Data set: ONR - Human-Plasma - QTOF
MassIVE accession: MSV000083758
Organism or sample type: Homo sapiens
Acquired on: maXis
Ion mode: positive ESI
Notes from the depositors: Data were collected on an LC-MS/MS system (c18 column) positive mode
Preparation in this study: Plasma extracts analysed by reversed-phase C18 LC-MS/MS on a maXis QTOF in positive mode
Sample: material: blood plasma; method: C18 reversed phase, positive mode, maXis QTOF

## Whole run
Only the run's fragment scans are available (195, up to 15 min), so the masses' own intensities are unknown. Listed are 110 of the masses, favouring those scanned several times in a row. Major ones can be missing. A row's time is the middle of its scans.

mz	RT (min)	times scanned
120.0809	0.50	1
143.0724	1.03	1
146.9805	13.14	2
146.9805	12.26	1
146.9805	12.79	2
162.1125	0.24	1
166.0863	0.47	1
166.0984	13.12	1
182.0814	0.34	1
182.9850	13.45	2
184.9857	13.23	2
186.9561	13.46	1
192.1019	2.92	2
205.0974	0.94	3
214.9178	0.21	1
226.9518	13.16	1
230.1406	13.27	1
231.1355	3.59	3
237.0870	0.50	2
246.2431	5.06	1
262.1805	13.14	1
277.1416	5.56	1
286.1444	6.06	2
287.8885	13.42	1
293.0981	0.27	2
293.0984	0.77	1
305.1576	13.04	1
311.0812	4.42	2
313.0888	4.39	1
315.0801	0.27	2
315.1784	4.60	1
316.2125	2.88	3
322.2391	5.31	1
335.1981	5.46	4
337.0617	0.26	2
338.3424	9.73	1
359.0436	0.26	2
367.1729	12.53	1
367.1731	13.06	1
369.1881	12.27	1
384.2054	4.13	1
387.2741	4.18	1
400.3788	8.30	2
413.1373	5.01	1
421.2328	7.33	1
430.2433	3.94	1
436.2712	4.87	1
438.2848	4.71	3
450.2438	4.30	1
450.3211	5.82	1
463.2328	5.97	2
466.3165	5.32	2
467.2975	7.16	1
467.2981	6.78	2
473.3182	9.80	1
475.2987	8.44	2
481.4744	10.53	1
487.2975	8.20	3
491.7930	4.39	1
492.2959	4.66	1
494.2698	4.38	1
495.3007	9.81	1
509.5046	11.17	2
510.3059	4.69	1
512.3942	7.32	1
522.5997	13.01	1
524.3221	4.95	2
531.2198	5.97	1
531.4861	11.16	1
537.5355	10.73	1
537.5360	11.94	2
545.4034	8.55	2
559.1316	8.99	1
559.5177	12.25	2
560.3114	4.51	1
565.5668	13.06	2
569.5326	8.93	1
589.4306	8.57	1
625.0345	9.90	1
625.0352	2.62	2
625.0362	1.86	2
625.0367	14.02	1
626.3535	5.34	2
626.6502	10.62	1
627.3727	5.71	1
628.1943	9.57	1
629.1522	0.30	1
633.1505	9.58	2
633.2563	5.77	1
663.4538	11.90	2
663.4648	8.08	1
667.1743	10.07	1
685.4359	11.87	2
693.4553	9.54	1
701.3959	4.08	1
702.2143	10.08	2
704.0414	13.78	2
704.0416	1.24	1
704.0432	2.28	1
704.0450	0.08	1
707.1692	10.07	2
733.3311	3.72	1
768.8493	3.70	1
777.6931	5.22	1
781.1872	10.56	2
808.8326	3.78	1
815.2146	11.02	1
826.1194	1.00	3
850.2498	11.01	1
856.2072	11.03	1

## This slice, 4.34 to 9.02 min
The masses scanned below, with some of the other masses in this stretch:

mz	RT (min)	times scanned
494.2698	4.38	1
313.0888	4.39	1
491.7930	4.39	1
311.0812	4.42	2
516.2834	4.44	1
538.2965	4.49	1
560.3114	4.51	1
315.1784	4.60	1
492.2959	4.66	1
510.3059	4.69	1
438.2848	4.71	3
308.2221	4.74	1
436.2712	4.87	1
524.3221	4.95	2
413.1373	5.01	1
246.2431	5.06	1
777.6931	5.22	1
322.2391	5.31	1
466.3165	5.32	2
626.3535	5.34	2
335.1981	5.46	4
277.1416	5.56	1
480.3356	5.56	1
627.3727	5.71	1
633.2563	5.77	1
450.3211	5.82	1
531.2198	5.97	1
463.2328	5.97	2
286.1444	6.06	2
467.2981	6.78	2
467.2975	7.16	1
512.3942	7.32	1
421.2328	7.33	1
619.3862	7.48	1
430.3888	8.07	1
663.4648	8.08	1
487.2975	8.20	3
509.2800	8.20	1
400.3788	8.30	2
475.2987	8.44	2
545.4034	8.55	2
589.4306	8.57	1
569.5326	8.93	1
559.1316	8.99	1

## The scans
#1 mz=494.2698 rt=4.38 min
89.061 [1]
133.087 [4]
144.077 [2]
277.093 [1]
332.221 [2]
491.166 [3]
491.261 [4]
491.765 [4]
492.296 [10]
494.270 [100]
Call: Low-mass fragments fit 144.077 C5H10N3O2+, 133.087 C6H13O3+. Possible markers: 133.087 (polyethylene glycol unit). No confident formula. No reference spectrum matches.

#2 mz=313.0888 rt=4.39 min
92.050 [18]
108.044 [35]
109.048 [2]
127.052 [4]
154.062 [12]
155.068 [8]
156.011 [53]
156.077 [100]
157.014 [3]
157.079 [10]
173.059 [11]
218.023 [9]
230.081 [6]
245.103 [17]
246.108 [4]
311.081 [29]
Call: Low-mass fragments fit 156.077 C6H10N3O2+, 92.050 C6H6N+. No confident formula. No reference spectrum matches.

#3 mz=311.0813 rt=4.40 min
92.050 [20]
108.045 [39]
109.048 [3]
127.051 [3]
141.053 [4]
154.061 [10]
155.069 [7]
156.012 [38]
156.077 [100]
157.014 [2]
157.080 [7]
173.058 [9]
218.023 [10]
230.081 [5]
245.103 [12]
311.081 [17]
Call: [M+H]+ of C12H14N4O4S, probably Sulfadimethoxine, COc1cc(NS(=O)(=O)c2ccc(N)cc2)nc(OC)n1. Estimated probability 0.79.
Chance of each structure for C12H14N4O4S [M+H]+:
  Sulfadimethoxine, COc1cc(NS(=O)(=O)c2ccc(N)cc2)nc(OC)n1, p=0.79
  sulphamoprine, COc1cc(OC)nc(NS(=O)(=O)c2ccc(N)cc2)n1, p=0.09
  Sulfadoxine, COc1ncnc(NS(=O)(=O)c2ccc(N)cc2)c1OC, p=0.05
  something else, p=0.07
Fragment ions:
  92.050: C6H6N+
  108.045: C6H6NO+
  154.061: C6H8N3O2+
  156.012: C6H6NO2S+
  156.077: C6H10N3O2+
  218.023: C6H8N3O4S+ (loss of C6H7N)
  245.103: C12H13N4O2+ (loss of H2O2S)
  311.081: C12H15N4O4S+ precursor

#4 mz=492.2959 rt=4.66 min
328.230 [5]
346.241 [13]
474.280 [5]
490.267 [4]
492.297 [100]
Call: Ion formula probably C27H42NO7+. A better scan would help confirm this.

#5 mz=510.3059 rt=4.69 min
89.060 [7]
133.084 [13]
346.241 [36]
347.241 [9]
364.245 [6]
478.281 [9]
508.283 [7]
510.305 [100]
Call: Ion formula probably C27H44NO8+. A better scan would help confirm this.

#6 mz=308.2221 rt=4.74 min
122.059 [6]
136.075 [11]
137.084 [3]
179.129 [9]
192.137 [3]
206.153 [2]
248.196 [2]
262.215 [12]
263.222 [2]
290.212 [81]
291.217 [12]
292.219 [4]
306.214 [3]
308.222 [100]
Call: C18H30NO3+; most likely C18H29NO3 as [M+H]+. No structure assigned. A better scan would help confirm this. Estimated probability 0.92.
Chance of each structure for C18H29NO3 [M+H]+:
  1-hydroxy-12-(5-hydroxy-6-methylpyridin-2-yl)dodecan-6-one, Cc1nc(CCCCCCC(=O)CCCCCO)ccc1O, p=0.05
  12-(4-hydroxyanilino)dodecanoic acid, O=C(O)CCCCCCCCCCCNc1ccc(O)cc1, p=0.03
  O=C(O)CC1(CN2CC3(CCCCC3)CC2=O)CCCCC1, p=0.03
  something else, p=0.89
Fragment ions:
  136.075: C8H10NO+
  290.212: C18H28NO2+ (loss of H2O)
  308.222: C18H30NO3+ precursor

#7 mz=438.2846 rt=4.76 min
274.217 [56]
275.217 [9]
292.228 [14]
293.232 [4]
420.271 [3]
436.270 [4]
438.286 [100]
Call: Ion formula probably C24H40NO6+. Estimated probability 0.57.
Fragment ions:
  274.217: C18H28NO+
  292.228: C18H30NO2+
  438.286: C24H40NO6+ precursor

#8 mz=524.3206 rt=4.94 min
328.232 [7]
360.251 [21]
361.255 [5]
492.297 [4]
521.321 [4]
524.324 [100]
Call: C28H46NO8+; most likely C28H45NO8 as [M+H]+. No structure assigned. Estimated probability 0.95.
Fragment ions:
  492.297: C27H42NO7+ (loss of CH4O)
  524.324: C28H46NO8+ precursor

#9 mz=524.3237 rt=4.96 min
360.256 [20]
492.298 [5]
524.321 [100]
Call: Composition C28H46NO8+; not identified further. A better scan would help confirm this.

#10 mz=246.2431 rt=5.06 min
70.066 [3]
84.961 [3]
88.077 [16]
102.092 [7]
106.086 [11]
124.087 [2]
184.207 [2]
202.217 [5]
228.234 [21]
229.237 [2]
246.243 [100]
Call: Composition C14H32NO2+; not identified further. A better scan would help confirm this. Estimated probability 0.98.
Fragment ions:
  184.207: C12H26N+ (loss of C2H6O2)
  202.217: C12H28NO+ (loss of C2H4O)
  246.243: C14H32NO2+ precursor

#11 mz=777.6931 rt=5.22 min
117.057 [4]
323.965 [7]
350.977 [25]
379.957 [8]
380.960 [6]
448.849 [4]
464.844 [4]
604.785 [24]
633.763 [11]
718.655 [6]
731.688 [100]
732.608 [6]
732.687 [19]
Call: Composition C47H94NaO6+; not identified further. Estimated probability 0.92.
Fragment ions:
  731.688: C46H92NaO4+ (loss of CH2O2)

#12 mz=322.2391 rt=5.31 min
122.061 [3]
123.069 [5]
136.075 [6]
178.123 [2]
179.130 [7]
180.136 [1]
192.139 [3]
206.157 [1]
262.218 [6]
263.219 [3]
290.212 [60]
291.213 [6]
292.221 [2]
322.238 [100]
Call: Tentatively methyl 12-(5-hydroxy-6-methyl-2-pyridinyl)dodecanoate, COC(=O)CCCCCCCCCCCc1ccc(O)c(C)n1 or a related isomer (C19H31NO3, [M+H]+). Estimated probability 0.50.
Chance of each structure for C19H31NO3 [M+H]+:
  methyl 12-(5-hydroxy-6-methyl-2-pyridinyl)dodecanoate, COC(=O)CCCCCCCCCCCc1ccc(O)c(C)n1, p=0.27
  something else, p=0.73
Fragment ions:
  179.130: C11H17NO+•
  192.139: C12H18NO+
  290.212: C18H28NO2+ (loss of CH4O)
  322.238: C19H32NO3+ precursor

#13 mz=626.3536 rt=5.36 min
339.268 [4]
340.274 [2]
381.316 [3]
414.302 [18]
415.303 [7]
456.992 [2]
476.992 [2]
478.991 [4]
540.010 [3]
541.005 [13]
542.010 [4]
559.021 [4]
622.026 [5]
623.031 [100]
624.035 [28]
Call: C32H52NO11+; most likely C32H51NO11 as [M+H]+. No structure assigned. Some main peaks are unassigned, so the spectrum may be mixed.

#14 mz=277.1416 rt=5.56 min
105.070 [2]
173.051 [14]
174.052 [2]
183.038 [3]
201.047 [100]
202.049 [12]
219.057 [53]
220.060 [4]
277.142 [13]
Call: Composition C14H22NaO4+; not identified further. Another ion of the same compound would help confirm this. Some main peaks are unassigned, so the spectrum may be mixed.

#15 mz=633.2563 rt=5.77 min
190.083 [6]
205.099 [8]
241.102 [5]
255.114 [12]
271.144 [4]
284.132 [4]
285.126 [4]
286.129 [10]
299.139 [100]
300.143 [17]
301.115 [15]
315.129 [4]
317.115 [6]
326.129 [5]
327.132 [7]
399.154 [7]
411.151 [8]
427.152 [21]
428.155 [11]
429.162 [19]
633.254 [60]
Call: Ion formula probably C33H37N4O9+. Estimated probability 0.66.
Fragment ions:
  190.083: C6H12N3O4+
  241.102: C19H13+
  255.114: C15H15N2O2+
  271.144: C16H19N2O2+
  286.129: C13H20NO6+
  299.139: C17H19N2O3+
  301.115: C11H17N4O6+
  326.129: C21H16N3O+
  411.151: C17H23N4O8+
  427.152: C22H23N2O7+
  428.155: C17H24N4O9+•
  429.162: C17H25N4O9+
  633.254: C33H37N4O9+ precursor

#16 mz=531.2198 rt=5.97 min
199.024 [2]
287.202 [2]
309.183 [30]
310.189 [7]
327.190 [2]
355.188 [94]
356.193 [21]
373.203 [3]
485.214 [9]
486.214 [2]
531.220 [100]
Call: C26H36NaO10+; most likely C26H36O10 as [M+Na]+. No structure assigned. Estimated probability 0.90.
Fragment ions:
  309.183: C19H26NaO2+
  355.188: C20H28NaO4+
  485.214: C25H34NaO8+ (loss of CH2O2)
  531.220: C26H36NaO10+ precursor

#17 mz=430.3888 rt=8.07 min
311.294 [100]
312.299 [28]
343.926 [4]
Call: Composition C25H52NO4+; not identified further. Estimated probability 0.97.
Fragment ions:
  311.294: C20H39O2+

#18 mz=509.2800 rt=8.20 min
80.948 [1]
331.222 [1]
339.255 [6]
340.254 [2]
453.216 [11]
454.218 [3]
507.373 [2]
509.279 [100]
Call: Ion formula probably C29H43NaO4P+. Another ion of the same compound would help confirm this.

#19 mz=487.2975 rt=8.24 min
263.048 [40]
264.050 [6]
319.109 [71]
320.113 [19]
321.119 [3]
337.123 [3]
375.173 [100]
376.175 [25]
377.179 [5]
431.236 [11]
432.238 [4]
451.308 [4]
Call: Tentatively CC(C)(C)c1cc2c(c(C(C)(C)C)c1)OP(=O)(O)Oc1c(cc(C(C)(C)C)cc1C(C)(C)C)C2 (C29H43O4P, [M+H]+). Estimated probability 0.52. Class: Organic phosphoric acids and derivatives.
Chance of each structure for C29H43O4P [M+H]+:
  CC(C)(C)c1cc2c(c(C(C)(C)C)c1)OP(=O)(O)Oc1c(cc(C(C)(C)C)cc1C(C)(C)C)C2, p=0.52
  CC(C)(C)c1ccc2c(C(C)(C)C)c1Cc1c(C(C)(C)C)ccc(c1C(C)(C)C)OP(=O)(O)O2, p=0.04
  COP1(=O)Oc2c(cc(C(C)(C)C)cc2C(C)(C)C)-c2cc(C(C)(C)C)cc(C(C)(C)C)c2O1, p=0.04
  CC(C)(C)c1cc2c(c(C(C)(C)C)c1)Cc1c(cc(C(C)(C)C)cc1C(C)(C)C)OP(=O)(O)O2, p=0.04
  something else, p=0.36
Fragment ions:
  263.048: C13H12O4P+
  319.109: C17H20O4P+
  375.173: C21H28O4P+
  431.236: C25H36O4P+ (loss of C4H8)

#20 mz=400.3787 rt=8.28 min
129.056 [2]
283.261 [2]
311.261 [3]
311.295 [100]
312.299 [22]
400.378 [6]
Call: Ion formula probably C24H50NO3+. Estimated probability 0.86.
Chance of each structure for C24H50NO3 [M]+:
  2-hydroxyethyl-dimethyl-(2-octadecanoyloxyethyl)azanium, CCCCCCCCCCCCCCCCCC(=O)OCC[N+](C)(C)CCO, p=0.45
  something else, p=0.55
Fragment ions:
  311.295: C20H39O2+ (loss of C4H11NO)
  400.378: C24H50NO3+ precursor

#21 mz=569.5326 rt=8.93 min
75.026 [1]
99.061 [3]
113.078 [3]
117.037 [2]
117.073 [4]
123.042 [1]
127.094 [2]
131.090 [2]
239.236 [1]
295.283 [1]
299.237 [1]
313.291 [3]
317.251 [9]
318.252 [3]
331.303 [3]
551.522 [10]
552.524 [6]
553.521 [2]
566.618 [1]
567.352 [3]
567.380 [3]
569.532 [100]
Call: Precursor loses H2O to 551.522. No confident formula. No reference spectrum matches.

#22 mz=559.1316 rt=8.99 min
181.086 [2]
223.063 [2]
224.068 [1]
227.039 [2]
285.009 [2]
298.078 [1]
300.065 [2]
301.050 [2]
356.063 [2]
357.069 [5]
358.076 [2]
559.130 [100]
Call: Reads as siloxane background ion. A better scan would help confirm this. Estimated probability 0.93.

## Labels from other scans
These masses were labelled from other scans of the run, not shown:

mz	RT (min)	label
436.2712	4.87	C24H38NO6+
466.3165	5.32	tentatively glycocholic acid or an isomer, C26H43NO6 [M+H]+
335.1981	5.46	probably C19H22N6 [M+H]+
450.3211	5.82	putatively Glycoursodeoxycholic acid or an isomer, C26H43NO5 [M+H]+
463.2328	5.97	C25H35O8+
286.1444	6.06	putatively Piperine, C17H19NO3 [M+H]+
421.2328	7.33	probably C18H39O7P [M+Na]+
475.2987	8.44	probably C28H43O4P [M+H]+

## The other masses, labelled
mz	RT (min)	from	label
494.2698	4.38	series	likely a PEG-type polymer or detergent, in a series 44.026 Da apart in neutral mass
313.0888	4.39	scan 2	unknown
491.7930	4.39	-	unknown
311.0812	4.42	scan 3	likely Sulfadimethoxine, C12H14N4O4S [M+H]+, often an added standard
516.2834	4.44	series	likely a PEG-type polymer or detergent, in a series 44.026 Da apart in neutral mass
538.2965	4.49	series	likely a PEG-type polymer or detergent, in a series 44.026 Da apart in neutral mass
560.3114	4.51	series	likely a PEG-type polymer or detergent, in a series 44.026 Da apart in neutral mass
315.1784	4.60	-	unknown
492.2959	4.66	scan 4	tentatively C27H42NO7+
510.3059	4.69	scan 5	tentatively C27H44NO8+
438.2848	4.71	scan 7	tentatively C24H40NO6+
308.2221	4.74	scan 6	probably C18H29NO3 [M+H]+
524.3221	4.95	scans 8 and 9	probably C28H45NO8 [M+H]+
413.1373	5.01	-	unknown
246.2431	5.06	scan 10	probably C14H32NO2+
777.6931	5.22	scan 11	C47H94NaO6+
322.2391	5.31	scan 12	tentatively methyl 12-(5-hydroxy-6-methyl-2-pyridinyl)dodecanoate or an isomer, C19H31NO3 [M+H]+
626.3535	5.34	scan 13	probably C32H51NO11 [M+H]+ (the spectrum may be mixed)
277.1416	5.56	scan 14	probably C14H22NaO4+ (the spectrum may be mixed)
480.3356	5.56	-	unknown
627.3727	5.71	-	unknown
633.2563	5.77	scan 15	tentatively C33H37N4O9+
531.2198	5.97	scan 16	probably C26H36O10 [M+Na]+
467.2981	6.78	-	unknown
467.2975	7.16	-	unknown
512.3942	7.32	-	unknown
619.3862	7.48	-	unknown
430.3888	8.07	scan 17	C25H52NO4+
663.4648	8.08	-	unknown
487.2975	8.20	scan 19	tentatively CC(C)(C)c1cc2c(c(C(C)(C)C)c1)OP(=O)(O)Oc1c(cc(C(C)(C)C)cc1C(C)(C)C)C2, C29H43O4P [M+H]+, usually a lab contaminant
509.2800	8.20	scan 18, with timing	probably [M+Na]+ of the molecule that gives 487.2975 (C29H43O4P), usually a lab contaminant
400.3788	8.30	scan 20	tentatively C24H50NO3+
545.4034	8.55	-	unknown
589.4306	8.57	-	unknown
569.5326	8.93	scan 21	unknown
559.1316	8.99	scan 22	probably a siloxane background ion

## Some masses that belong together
- At 8.20 min, 2 masses probably come from one molecule, tentatively CC(C)(C)c1cc2c(c(C(C)(C)C)c1)OP(=O)(O)Oc1c(cc(C(C)(C)C)cc1C(C)(C)C)C2 (C29H43O4P), usually a lab contaminant: 487.2975 [M+H]+ and 509.2800 [M+Na]+.